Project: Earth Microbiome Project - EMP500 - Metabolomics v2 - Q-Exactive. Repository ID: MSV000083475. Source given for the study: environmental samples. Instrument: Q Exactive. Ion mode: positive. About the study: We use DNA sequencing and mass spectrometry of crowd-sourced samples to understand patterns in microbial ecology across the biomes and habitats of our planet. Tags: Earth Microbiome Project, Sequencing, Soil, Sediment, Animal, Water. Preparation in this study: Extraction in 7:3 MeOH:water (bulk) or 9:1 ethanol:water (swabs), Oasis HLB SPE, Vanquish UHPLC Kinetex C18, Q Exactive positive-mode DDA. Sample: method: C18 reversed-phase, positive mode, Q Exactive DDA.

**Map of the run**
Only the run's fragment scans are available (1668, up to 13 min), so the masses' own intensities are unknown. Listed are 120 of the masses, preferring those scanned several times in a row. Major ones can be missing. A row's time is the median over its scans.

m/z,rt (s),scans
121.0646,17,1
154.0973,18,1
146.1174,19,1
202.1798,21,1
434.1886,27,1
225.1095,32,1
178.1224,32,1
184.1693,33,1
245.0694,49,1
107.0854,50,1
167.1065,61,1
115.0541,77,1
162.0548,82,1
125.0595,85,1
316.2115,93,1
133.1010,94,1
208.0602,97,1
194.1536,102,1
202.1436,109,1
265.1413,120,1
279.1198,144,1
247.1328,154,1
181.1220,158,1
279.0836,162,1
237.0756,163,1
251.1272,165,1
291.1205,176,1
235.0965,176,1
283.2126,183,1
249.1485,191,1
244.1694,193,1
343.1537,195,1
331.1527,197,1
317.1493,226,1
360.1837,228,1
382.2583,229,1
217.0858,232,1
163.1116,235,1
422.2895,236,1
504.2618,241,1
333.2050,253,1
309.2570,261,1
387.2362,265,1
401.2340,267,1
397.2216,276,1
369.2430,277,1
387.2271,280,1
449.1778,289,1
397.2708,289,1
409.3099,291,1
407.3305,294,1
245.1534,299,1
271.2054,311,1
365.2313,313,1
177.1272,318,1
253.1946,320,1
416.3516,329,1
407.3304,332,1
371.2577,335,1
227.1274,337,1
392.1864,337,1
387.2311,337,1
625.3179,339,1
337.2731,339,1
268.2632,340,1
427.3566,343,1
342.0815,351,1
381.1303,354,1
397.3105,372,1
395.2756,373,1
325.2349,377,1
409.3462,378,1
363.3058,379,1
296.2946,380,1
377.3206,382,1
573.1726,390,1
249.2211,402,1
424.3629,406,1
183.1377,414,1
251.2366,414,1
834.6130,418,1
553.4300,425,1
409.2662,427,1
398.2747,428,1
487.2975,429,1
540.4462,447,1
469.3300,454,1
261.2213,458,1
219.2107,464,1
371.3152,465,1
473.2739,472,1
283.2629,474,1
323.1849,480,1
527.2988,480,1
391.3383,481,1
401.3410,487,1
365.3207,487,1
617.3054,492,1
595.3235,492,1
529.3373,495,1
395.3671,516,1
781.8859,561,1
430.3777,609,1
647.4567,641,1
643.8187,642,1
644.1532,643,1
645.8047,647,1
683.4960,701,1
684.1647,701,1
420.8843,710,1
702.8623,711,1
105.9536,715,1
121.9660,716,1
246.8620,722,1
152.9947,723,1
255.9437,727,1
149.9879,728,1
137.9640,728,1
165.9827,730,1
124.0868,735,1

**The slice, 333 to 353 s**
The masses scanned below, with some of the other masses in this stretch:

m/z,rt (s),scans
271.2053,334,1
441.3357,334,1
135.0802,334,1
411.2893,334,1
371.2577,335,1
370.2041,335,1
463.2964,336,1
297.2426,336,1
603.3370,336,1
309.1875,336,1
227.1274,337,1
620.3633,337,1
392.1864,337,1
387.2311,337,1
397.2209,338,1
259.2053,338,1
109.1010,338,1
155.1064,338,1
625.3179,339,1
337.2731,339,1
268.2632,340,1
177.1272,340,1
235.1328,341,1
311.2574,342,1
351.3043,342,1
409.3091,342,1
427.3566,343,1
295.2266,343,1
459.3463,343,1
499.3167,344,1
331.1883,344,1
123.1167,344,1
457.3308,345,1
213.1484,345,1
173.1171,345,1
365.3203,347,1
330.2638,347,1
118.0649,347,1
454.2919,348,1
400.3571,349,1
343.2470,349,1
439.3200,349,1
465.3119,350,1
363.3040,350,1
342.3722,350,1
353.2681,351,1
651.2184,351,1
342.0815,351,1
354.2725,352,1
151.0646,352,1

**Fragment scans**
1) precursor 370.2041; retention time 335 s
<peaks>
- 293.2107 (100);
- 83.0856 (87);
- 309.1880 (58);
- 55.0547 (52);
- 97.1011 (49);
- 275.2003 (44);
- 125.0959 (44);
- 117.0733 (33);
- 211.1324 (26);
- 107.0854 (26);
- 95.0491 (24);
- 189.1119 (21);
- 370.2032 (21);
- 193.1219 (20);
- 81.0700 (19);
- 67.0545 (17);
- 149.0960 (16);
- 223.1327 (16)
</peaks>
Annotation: Level 4: C19H31NO4S | [M+H]+.
Assigned peaks:
- 55.0547 = C4H7+
- 67.0545 = C5H7+
- 81.0700 = C6H9+
- 83.0856 = C6H11+
- 95.0491 = C6H7O+
- 97.1011 = C7H13+
- 107.0854 = C8H11+
- 117.0733 = C6H13S+
- 125.0959 = C8H13O+
- 149.0960 = C10H13O+
- 189.1119 = C9H17O4+
- 193.1219 = C12H17O2+
- 211.1324 = C12H19O3+
- 223.1327 = C13H19O3+
- 275.2003 = C18H27O2+ (loss of CH5NO2S)
- 293.2107 = C18H29O3+ (loss of CH3NOS)
- 309.1880 = C18H29O2S+ (loss of CH3NO2)
- 370.2032 = C19H32NO4S+ precursor

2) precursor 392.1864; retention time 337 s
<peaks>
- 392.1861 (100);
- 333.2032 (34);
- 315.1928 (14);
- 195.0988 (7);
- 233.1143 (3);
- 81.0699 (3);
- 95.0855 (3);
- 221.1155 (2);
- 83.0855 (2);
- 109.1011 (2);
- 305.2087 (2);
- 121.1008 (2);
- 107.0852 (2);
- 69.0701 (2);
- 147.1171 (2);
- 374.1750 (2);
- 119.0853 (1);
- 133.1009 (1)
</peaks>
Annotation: Elutes with scan 1, and together they fit one molecule, C19H31NO4S, as [M+H]+ there and [M+Na]+ here. Without that clue: Small ions: 109.1011 C8H13+, 107.0852 C8H11+, 95.0855 C7H11+, 83.0855 C6H11+, 81.0699 C6H9+, 69.0701 C5H9+. Tentative formulas, best first: C19H31NNaO4S+ 0.18. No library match.

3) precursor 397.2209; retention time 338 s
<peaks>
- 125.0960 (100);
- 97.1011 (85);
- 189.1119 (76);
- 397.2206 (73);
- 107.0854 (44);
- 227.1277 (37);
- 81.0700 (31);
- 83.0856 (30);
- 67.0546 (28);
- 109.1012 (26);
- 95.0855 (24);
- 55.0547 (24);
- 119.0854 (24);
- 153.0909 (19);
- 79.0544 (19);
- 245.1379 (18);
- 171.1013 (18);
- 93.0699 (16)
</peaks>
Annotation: Tentative composition C21H33O7+. This ion alone may not settle the call.
Assigned peaks:
- 55.0547 = C4H7+
- 67.0546 = C5H7+
- 79.0544 = C6H7+
- 81.0700 = C6H9+
- 83.0856 = C6H11+
- 93.0699 = C7H9+
- 95.0855 = C7H11+
- 97.1011 = C7H13+
- 107.0854 = C8H11+
- 109.1012 = C8H13+
- 119.0854 = C9H11+
- 125.0960 = C8H13O+
- 153.0909 = C9H13O2+
- 171.1013 = C9H15O3+
- 189.1119 = C9H17O4+
- 227.1277 = C12H19O4+
- 245.1379 = C12H21O5+
- 397.2206 = C21H33O7+ precursor

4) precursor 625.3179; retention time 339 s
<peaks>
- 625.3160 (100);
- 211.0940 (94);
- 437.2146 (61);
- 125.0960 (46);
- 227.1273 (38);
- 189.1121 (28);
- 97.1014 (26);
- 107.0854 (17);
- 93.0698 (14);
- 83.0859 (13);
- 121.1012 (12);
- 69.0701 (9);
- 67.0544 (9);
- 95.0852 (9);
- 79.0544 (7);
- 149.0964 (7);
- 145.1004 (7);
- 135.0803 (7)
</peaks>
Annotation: Tentative composition C30H50NaO12+.
Assigned peaks:
- 67.0544 = C5H7+
- 69.0701 = C5H9+
- 79.0544 = C6H7+
- 83.0859 = C6H11+
- 93.0698 = C7H9+
- 95.0852 = C7H11+
- 97.1014 = C7H13+
- 107.0854 = C8H11+
- 125.0960 = C8H13O+
- 135.0803 = C9H11O+
- 145.1004 = C11H13+
- 149.0964 = C10H13O+
- 189.1121 = C9H17O4+
- 211.0940 = C9H16NaO4+
- 227.1273 = C12H19O4+
- 437.2146 = C21H34NaO8+
- 625.3160 = C30H50NaO12+ precursor

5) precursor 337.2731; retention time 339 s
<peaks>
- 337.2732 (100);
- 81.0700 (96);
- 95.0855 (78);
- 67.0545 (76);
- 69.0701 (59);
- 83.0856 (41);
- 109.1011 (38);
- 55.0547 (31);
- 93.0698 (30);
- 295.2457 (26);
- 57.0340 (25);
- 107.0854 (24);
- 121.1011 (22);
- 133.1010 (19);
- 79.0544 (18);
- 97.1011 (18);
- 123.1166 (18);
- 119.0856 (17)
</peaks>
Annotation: Probably MG 18:2, C21H38O4, as [M+H-H2O]+.
Assigned peaks:
- 55.0547 = C4H7+
- 57.0340 = C3H5O+
- 67.0545 = C5H7+
- 69.0701 = C5H9+
- 79.0544 = C6H7+
- 81.0700 = C6H9+
- 83.0856 = C6H11+
- 93.0698 = C7H9+
- 95.0855 = C7H11+
- 97.1011 = C7H13+
- 107.0854 = C8H11+
- 109.1011 = C8H13+
- 119.0856 = C9H11+
- 123.1166 = C9H15+
- 337.2732 = C21H37O3+ precursor

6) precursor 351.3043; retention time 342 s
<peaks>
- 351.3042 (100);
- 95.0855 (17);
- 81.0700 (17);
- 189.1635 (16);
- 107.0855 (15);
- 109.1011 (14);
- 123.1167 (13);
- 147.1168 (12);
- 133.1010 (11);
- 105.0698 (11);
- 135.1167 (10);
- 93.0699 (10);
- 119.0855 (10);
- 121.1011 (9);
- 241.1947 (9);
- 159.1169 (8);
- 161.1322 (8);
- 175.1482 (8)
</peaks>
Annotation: Tentative composition C26H39+.
Assigned peaks:
- 81.0700 = C6H9+
- 93.0699 = C7H9+
- 95.0855 = C7H11+
- 105.0698 = C8H9+
- 107.0855 = C8H11+
- 109.1011 = C8H13+
- 119.0855 = C9H11+
- 123.1167 = C9H15+
- 135.1167 = C10H15+
- 147.1168 = C11H15+
- 159.1169 = C12H15+
- 161.1322 = C12H17+
- 175.1482 = C13H19+
- 189.1635 = C14H21+
- 241.1947 = C18H25+
- 351.3042 = C26H39+ precursor

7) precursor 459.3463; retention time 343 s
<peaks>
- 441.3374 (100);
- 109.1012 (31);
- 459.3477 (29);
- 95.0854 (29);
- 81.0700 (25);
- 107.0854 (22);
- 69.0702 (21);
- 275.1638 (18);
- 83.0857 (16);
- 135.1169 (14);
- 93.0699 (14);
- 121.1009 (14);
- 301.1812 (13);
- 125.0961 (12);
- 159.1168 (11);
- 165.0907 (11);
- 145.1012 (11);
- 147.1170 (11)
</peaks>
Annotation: Tentative composition C29H47O4+.
Assigned peaks:
- 69.0702 = C5H9+
- 81.0700 = C6H9+
- 83.0857 = C6H11+
- 93.0699 = C7H9+
- 95.0854 = C7H11+
- 107.0854 = C8H11+
- 109.1012 = C8H13+
- 125.0961 = C8H13O+
- 135.1169 = C10H15+
- 145.1012 = C11H13+
- 147.1170 = C11H15+
- 159.1168 = C12H15+
- 165.0907 = C10H13O2+
- 275.1638 = C17H23O3+
- 459.3477 = C29H47O4+ precursor

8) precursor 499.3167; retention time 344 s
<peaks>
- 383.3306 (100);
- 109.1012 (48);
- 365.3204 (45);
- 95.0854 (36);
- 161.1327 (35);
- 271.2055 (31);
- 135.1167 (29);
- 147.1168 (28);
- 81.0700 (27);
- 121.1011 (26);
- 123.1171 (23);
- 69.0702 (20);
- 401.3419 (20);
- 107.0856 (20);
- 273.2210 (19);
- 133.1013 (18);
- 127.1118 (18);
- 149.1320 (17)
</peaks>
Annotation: Small ions: 161.1327 C12H17+, 149.1320 C11H17+, 147.1168 C11H15+, 135.1167 C10H15+, 127.1118 C8H15O+, 123.1171 C9H15+, 109.1012 C8H13+, 107.0856 C8H11+, 95.0854 C7H11+, 81.0700 C6H9+, 69.0702 C5H9+. No confident formula. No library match.

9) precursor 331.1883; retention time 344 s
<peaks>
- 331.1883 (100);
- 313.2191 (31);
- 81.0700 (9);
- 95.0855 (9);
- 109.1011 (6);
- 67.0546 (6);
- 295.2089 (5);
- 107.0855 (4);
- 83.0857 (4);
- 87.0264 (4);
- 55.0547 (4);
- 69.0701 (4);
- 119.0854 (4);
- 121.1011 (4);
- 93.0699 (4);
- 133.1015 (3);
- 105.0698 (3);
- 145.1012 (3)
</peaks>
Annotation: Tentative composition C18H28NaO4+. This scan alone may not settle the call.
Assigned peaks:
- 55.0547 = C4H7+
- 67.0546 = C5H7+
- 69.0701 = C5H9+
- 81.0700 = C6H9+
- 83.0857 = C6H11+
- 93.0699 = C7H9+
- 95.0855 = C7H11+
- 105.0698 = C8H9+
- 107.0855 = C8H11+
- 109.1011 = C8H13+
- 119.0854 = C9H11+
- 145.1012 = C11H13+
- 331.1883 = C18H28NaO4+ precursor

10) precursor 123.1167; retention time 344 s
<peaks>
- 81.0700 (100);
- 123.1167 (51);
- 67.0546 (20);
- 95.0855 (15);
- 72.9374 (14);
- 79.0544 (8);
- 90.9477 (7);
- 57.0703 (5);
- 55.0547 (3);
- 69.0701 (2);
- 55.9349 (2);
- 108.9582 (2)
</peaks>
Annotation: The ion is C9H15+.
Assigned peaks:
- 57.0703 = C4H9+ (loss of C5H6)
- 67.0546 = C5H7+ (loss of C4H8)
- 79.0544 = C6H7+ (loss of C3H8)
- 81.0700 = C6H9+ (loss of C3H6)
- 95.0855 = C7H11+ (loss of C2H4)
- 123.1167 = C9H15+ precursor

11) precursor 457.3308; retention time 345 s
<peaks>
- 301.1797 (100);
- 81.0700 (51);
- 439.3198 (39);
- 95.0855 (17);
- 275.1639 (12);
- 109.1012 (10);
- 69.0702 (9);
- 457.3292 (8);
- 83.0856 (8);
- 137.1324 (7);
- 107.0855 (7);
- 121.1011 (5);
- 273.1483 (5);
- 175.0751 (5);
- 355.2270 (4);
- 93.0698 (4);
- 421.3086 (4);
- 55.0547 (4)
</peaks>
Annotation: The ion is C29H45O4+.
Assigned peaks:
- 55.0547 = C4H7+
- 69.0702 = C5H9+
- 81.0700 = C6H9+
- 83.0856 = C6H11+
- 93.0698 = C7H9+
- 95.0855 = C7H11+
- 107.0855 = C8H11+
- 109.1012 = C8H13+
- 137.1324 = C10H17+
- 175.0751 = C11H11O2+
- 273.1483 = C17H21O3+
- 275.1639 = C17H23O3+
- 301.1797 = C19H25O3+
- 355.2270 = C23H31O3+
- 421.3086 = C29H41O2+ (loss of 2 H2O)
- 439.3198 = C29H43O3+ (loss of H2O)
- 457.3292 = C29H45O4+ precursor

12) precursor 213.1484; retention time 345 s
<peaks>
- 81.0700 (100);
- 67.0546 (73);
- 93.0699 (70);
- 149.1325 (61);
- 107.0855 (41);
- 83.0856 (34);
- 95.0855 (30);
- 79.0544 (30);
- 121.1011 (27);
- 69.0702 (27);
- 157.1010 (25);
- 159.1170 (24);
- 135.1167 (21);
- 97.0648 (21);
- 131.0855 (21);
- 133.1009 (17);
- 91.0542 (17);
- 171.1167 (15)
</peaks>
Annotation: The ion is C12H21O3+.
Assigned peaks:
- 67.0546 = C5H7+
- 69.0702 = C5H9+
- 79.0544 = C6H7+
- 81.0700 = C6H9+
- 83.0856 = C6H11+
- 91.0542 = C7H7+
- 93.0699 = C7H9+
- 95.0855 = C7H11+
- 97.0648 = C6H9O+
- 107.0855 = C8H11+
- 131.0855 = C10H11+
- 135.1167 = C10H15+ (loss of C2H6O3)
- 149.1325 = C11H17+ (loss of CH2O2 + H2O)
- 159.1170 = C12H15+ (loss of 3 H2O)

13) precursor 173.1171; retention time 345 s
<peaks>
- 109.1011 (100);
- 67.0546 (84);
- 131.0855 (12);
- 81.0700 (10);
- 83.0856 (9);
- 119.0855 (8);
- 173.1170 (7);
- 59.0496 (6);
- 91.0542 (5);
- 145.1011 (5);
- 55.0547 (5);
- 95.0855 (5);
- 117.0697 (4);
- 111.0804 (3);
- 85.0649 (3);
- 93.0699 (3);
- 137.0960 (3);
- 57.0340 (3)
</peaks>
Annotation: The ion is C9H17O3+.
Assigned peaks:
- 55.0547 = C4H7+
- 59.0496 = C3H7O+
- 67.0546 = C5H7+
- 81.0700 = C6H9+ (loss of C3H8O3)
- 83.0856 = C6H11+ (loss of C3H6O3)
- 91.0542 = C7H7+
- 95.0855 = C7H11+ (loss of C2H6O3)
- 109.1011 = C8H13+ (loss of CH2O2 + H2O)
- 119.0855 = C9H11+ (loss of 3 H2O)
- 173.1170 = C9H17O3+ precursor

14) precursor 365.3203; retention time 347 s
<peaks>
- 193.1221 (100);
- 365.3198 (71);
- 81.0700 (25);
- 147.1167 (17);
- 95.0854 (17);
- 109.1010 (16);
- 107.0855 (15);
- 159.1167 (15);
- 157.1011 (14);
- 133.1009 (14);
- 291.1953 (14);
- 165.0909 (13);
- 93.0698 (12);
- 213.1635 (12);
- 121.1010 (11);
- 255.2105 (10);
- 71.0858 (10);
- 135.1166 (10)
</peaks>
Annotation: The ion is C27H41+. This ion alone may not settle the call.
Assigned peaks:
- 71.0858 = C5H11+
- 81.0700 = C6H9+
- 93.0698 = C7H9+
- 95.0854 = C7H11+
- 107.0855 = C8H11+
- 109.1010 = C8H13+
- 135.1166 = C10H15+
- 147.1167 = C11H15+
- 157.1011 = C12H13+
- 159.1167 = C12H15+
- 213.1635 = C16H21+
- 255.2105 = C19H27+
- 365.3198 = C27H41+ precursor

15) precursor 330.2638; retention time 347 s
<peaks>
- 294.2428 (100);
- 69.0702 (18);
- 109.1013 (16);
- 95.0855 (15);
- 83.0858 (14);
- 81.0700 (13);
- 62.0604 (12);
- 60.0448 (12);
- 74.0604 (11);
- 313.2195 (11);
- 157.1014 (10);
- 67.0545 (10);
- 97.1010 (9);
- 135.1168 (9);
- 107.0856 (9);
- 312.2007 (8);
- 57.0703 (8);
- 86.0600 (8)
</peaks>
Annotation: Likely formula C18H35NO4 ([M+H]+, ion C18H36NO4+).
Assigned peaks:
- 57.0703 = C4H9+
- 60.0448 = C2H6NO+
- 62.0604 = C2H8NO+
- 67.0545 = C5H7+
- 69.0702 = C5H9+
- 74.0604 = C3H8NO+
- 81.0700 = C6H9+
- 83.0858 = C6H11+
- 86.0600 = C4H8NO+
- 95.0855 = C7H11+
- 97.1010 = C7H13+
- 107.0856 = C8H11+
- 109.1013 = C8H13+
- 135.1168 = C10H15+
- 157.1014 = C12H13+
- 294.2428 = C18H32NO2+ (loss of 2 H2O)

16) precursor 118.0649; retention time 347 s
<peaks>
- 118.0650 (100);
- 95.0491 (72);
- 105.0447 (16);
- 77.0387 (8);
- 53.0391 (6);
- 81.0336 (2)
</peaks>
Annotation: Tentative composition C8H8N+.

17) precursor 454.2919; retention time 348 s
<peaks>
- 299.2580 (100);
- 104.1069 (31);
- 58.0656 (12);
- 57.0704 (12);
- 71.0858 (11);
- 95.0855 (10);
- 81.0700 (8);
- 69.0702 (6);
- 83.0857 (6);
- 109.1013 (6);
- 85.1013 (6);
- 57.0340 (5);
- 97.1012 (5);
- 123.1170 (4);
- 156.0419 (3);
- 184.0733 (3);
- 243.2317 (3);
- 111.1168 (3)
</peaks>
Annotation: Likely formula C21H44NO7P ([M+H]+, ion C21H45NO7P+).
Assigned peaks:
- 57.0340 = C3H5O+
- 57.0704 = C4H9+
- 58.0656 = C3H8N+
- 69.0702 = C5H9+
- 71.0858 = C5H11+
- 81.0700 = C6H9+
- 83.0857 = C6H11+
- 85.1013 = C6H13+
- 95.0855 = C7H11+
- 97.1012 = C7H13+
- 104.1069 = C5H14NO+
- 109.1013 = C8H13+
- 123.1170 = C9H15+
- 299.2580 = C18H35O3+
Possible structures for C21H44NO7P [M+H]+ (probability):
- CCC(C)CCCCCCCCCCC(=O)OCC(O)COP(=O)(O)OCCNC, p=14%
- CCCCCCCCCCCCCCC(=O)OCC(O)COP(=O)(O)OCCNC (in silico), p=12%
- not listed, p=74%

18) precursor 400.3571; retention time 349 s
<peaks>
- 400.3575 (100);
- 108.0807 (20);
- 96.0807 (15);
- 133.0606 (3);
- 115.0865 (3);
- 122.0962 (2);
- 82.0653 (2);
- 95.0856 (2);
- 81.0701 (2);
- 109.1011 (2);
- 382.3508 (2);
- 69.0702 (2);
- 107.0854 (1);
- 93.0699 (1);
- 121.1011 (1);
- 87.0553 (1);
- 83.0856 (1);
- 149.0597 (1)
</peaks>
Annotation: Tentative composition C27H46NO+.
Assigned peaks:
- 69.0702 = C5H9+
- 81.0701 = C6H9+
- 82.0653 = C5H8N+
- 83.0856 = C6H11+
- 93.0699 = C7H9+
- 95.0856 = C7H11+
- 96.0807 = C6H10N+
- 107.0854 = C8H11+
- 108.0807 = C7H10N+
- 109.1011 = C8H13+
- 122.0962 = C8H12N+
- 400.3575 = C27H46NO+ precursor
Possible structures for C27H45NO [M+H]+ (probability):
- C=C(CN)CCC1OC2CC3C4CCC5CCCCC5(C)C4CCC3(C)C2C1C, p=15%
- Spirosolane, CC1CCC2(NC1)OC1CC3C4CCC5CCCCC5(C)C4CCC3(C)C1C2C, p=10%
- CC(=CN)CCC1OC2CC3C4CCC5CCCCC5(C)C4CCC3(C)C2C1C, p=6%
- not listed, p=69%

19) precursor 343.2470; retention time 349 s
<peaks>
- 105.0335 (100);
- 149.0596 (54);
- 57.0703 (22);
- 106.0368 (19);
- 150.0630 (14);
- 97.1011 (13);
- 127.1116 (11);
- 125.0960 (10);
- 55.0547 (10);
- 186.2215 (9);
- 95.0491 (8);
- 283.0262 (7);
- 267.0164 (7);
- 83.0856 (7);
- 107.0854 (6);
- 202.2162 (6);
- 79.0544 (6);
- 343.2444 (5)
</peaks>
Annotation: Tentative composition C19H35O5+. This scan alone may not settle the call.
Assigned peaks:
- 55.0547 = C4H7+
- 57.0703 = C4H9+
- 79.0544 = C6H7+
- 83.0856 = C6H11+
- 95.0491 = C6H7O+
- 97.1011 = C7H13+
- 105.0335 = C7H5O+
- 107.0854 = C8H11+
- 125.0960 = C8H13O+
- 127.1116 = C8H15O+
- 149.0596 = C9H9O2+
- 343.2444 = C19H35O5+ precursor

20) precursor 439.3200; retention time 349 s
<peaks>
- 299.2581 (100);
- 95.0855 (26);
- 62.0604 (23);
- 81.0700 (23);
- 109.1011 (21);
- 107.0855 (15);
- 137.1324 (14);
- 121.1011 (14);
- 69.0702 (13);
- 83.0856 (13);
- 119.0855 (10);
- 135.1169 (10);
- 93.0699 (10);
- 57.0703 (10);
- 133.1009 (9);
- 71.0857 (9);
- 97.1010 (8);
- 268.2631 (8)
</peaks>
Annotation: Tentative composition C29H43O3+.
Assigned peaks:
- 57.0703 = C4H9+
- 69.0702 = C5H9+
- 71.0857 = C5H11+
- 81.0700 = C6H9+
- 83.0856 = C6H11+
- 93.0699 = C7H9+
- 95.0855 = C7H11+
- 97.1010 = C7H13+
- 107.0855 = C8H11+
- 109.1011 = C8H13+
- 119.0855 = C9H11+
- 135.1169 = C10H15+
- 137.1324 = C10H17+
- 299.2581 = C18H35O3+

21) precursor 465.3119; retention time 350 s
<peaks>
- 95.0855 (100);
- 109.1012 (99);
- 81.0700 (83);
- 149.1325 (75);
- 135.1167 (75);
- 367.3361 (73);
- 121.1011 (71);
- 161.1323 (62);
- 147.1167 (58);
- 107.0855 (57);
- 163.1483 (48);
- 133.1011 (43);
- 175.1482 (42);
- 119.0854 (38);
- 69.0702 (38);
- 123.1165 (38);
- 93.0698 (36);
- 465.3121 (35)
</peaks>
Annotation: Tentative composition C27H46O4P+.
Assigned peaks:
- 69.0702 = C5H9+
- 81.0700 = C6H9+
- 93.0698 = C7H9+
- 95.0855 = C7H11+
- 107.0855 = C8H11+
- 109.1012 = C8H13+
- 119.0854 = C9H11+
- 123.1165 = C9H15+
- 135.1167 = C10H15+
- 147.1167 = C11H15+
- 149.1325 = C11H17+
- 161.1323 = C12H17+
- 163.1483 = C12H19+
- 175.1482 = C13H19+
- 367.3361 = C27H43+ (loss of H3PO4)
- 465.3121 = C27H46O4P+ precursor

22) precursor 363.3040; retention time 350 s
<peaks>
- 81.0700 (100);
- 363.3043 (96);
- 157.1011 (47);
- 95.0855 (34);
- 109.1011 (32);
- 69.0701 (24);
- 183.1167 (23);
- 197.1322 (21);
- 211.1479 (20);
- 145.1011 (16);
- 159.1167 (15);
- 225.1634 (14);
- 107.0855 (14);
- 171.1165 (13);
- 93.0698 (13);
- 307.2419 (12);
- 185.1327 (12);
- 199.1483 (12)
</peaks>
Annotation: Tentative composition C27H39+.
Assigned peaks:
- 69.0701 = C5H9+
- 81.0700 = C6H9+
- 93.0698 = C7H9+
- 95.0855 = C7H11+
- 107.0855 = C8H11+
- 109.1011 = C8H13+
- 145.1011 = C11H13+
- 157.1011 = C12H13+
- 159.1167 = C12H15+
- 171.1165 = C13H15+
- 183.1167 = C14H15+
- 185.1327 = C14H17+
- 197.1322 = C15H17+
- 199.1483 = C15H19+
- 211.1479 = C16H19+
- 225.1634 = C17H21+
- 307.2419 = C23H31+ (loss of C4H8)
- 363.3043 = C27H39+ precursor

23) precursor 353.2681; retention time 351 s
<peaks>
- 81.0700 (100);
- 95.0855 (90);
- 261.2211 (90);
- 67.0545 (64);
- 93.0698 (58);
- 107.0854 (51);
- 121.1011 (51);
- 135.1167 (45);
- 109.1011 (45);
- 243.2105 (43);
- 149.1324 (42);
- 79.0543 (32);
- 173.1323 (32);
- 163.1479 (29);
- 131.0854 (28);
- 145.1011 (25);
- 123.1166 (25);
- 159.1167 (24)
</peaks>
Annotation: Tentatively the lipid MG 18:3 (C21H36O4, [M+H]+).
Assigned peaks:
- 67.0545 = C5H7+
- 79.0543 = C6H7+
- 81.0700 = C6H9+
- 93.0698 = C7H9+
- 95.0855 = C7H11+
- 107.0854 = C8H11+
- 109.1011 = C8H13+
- 123.1166 = C9H15+
- 131.0854 = C10H11+
- 135.1167 = C10H15+
- 145.1011 = C11H13+
- 149.1324 = C11H17+
- 159.1167 = C12H15+
- 163.1479 = C12H19+
- 173.1323 = C13H17+
- 243.2105 = C18H27+
- 261.2211 = C18H29O+ (loss of C3H8O3)

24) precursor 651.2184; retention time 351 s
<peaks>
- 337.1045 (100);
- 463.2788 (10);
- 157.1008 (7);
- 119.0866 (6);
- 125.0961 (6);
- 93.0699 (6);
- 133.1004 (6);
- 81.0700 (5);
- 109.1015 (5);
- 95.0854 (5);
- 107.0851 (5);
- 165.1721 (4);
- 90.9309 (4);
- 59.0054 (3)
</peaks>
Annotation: Tentative composition C36H36NaO10+.
Assigned peaks:
- 81.0700 = C6H9+
- 93.0699 = C7H9+
- 95.0854 = C7H11+
- 107.0851 = C8H11+
- 109.1015 = C8H13+
- 125.0961 = C8H13O+
- 157.1008 = C12H13+
- 337.1045 = C18H18NaO5+

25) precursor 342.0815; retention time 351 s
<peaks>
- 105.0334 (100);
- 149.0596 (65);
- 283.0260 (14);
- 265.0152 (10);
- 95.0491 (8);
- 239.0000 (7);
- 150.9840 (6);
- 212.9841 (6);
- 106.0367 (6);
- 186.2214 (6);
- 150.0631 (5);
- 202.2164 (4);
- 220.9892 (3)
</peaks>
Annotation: Tentative formulas, best first: C14H16NO9+ 0.67. Under C14H16NO9+: assigned ions: 149.0596 C9H9O2+, 105.0334 C7H5O+, 95.0491 C6H7O+. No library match.

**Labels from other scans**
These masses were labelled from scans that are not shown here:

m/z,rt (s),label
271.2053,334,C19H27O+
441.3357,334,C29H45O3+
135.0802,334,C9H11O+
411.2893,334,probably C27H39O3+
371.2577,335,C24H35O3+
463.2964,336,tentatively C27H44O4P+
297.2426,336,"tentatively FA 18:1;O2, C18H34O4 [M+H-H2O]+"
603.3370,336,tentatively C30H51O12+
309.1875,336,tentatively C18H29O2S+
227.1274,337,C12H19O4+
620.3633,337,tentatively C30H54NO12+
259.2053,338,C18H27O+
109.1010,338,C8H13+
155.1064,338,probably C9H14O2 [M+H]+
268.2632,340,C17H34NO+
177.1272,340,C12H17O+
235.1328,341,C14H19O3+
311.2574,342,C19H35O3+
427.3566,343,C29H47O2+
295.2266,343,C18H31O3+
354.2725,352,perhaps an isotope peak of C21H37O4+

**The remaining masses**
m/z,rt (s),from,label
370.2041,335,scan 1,probably C19H31NO4S [M+H]+
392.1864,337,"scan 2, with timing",probably [M+Na]+ of the molecule that gives 370.2041 (C19H31NO4S)
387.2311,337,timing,probably [M+NH4]+ of the molecule that gives 370.2041 (C19H31NO4S)
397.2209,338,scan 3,tentatively C21H33O7+
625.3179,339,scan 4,tentatively C30H50NaO12+
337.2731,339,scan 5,"likely MG 18:2, C21H38O4 [M+H-H2O]+"
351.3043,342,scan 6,tentatively C26H39+
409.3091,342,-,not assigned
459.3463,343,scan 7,tentatively C29H47O4+
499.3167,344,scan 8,not assigned
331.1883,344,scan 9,tentatively C18H28NaO4+
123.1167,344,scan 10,C9H15+
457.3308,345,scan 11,C29H45O4+
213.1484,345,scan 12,C12H21O3+
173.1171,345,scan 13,C9H17O3+
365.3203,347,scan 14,probably C27H41+
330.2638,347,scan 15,probably C18H35NO4 [M+H]+
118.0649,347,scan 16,tentatively C8H8N+
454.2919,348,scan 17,probably C21H44NO7P [M+H]+
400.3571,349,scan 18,tentatively C27H46NO+
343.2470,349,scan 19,tentatively C19H35O5+
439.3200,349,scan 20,tentatively C29H43O3+
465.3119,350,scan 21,tentatively C27H46O4P+
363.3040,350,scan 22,tentatively C27H39+
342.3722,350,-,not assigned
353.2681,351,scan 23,"tentatively MG 18:3, C21H36O4 [M+H]+"
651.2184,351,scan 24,tentatively C36H36NaO10+
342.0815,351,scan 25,not assigned
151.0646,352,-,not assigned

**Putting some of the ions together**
- At 335 s, 3 masses probably come from one molecule, C19H31NO4S: 370.2041 [M+H]+, 392.1864 [M+Na]+ and 387.2311 [M+NH4]+.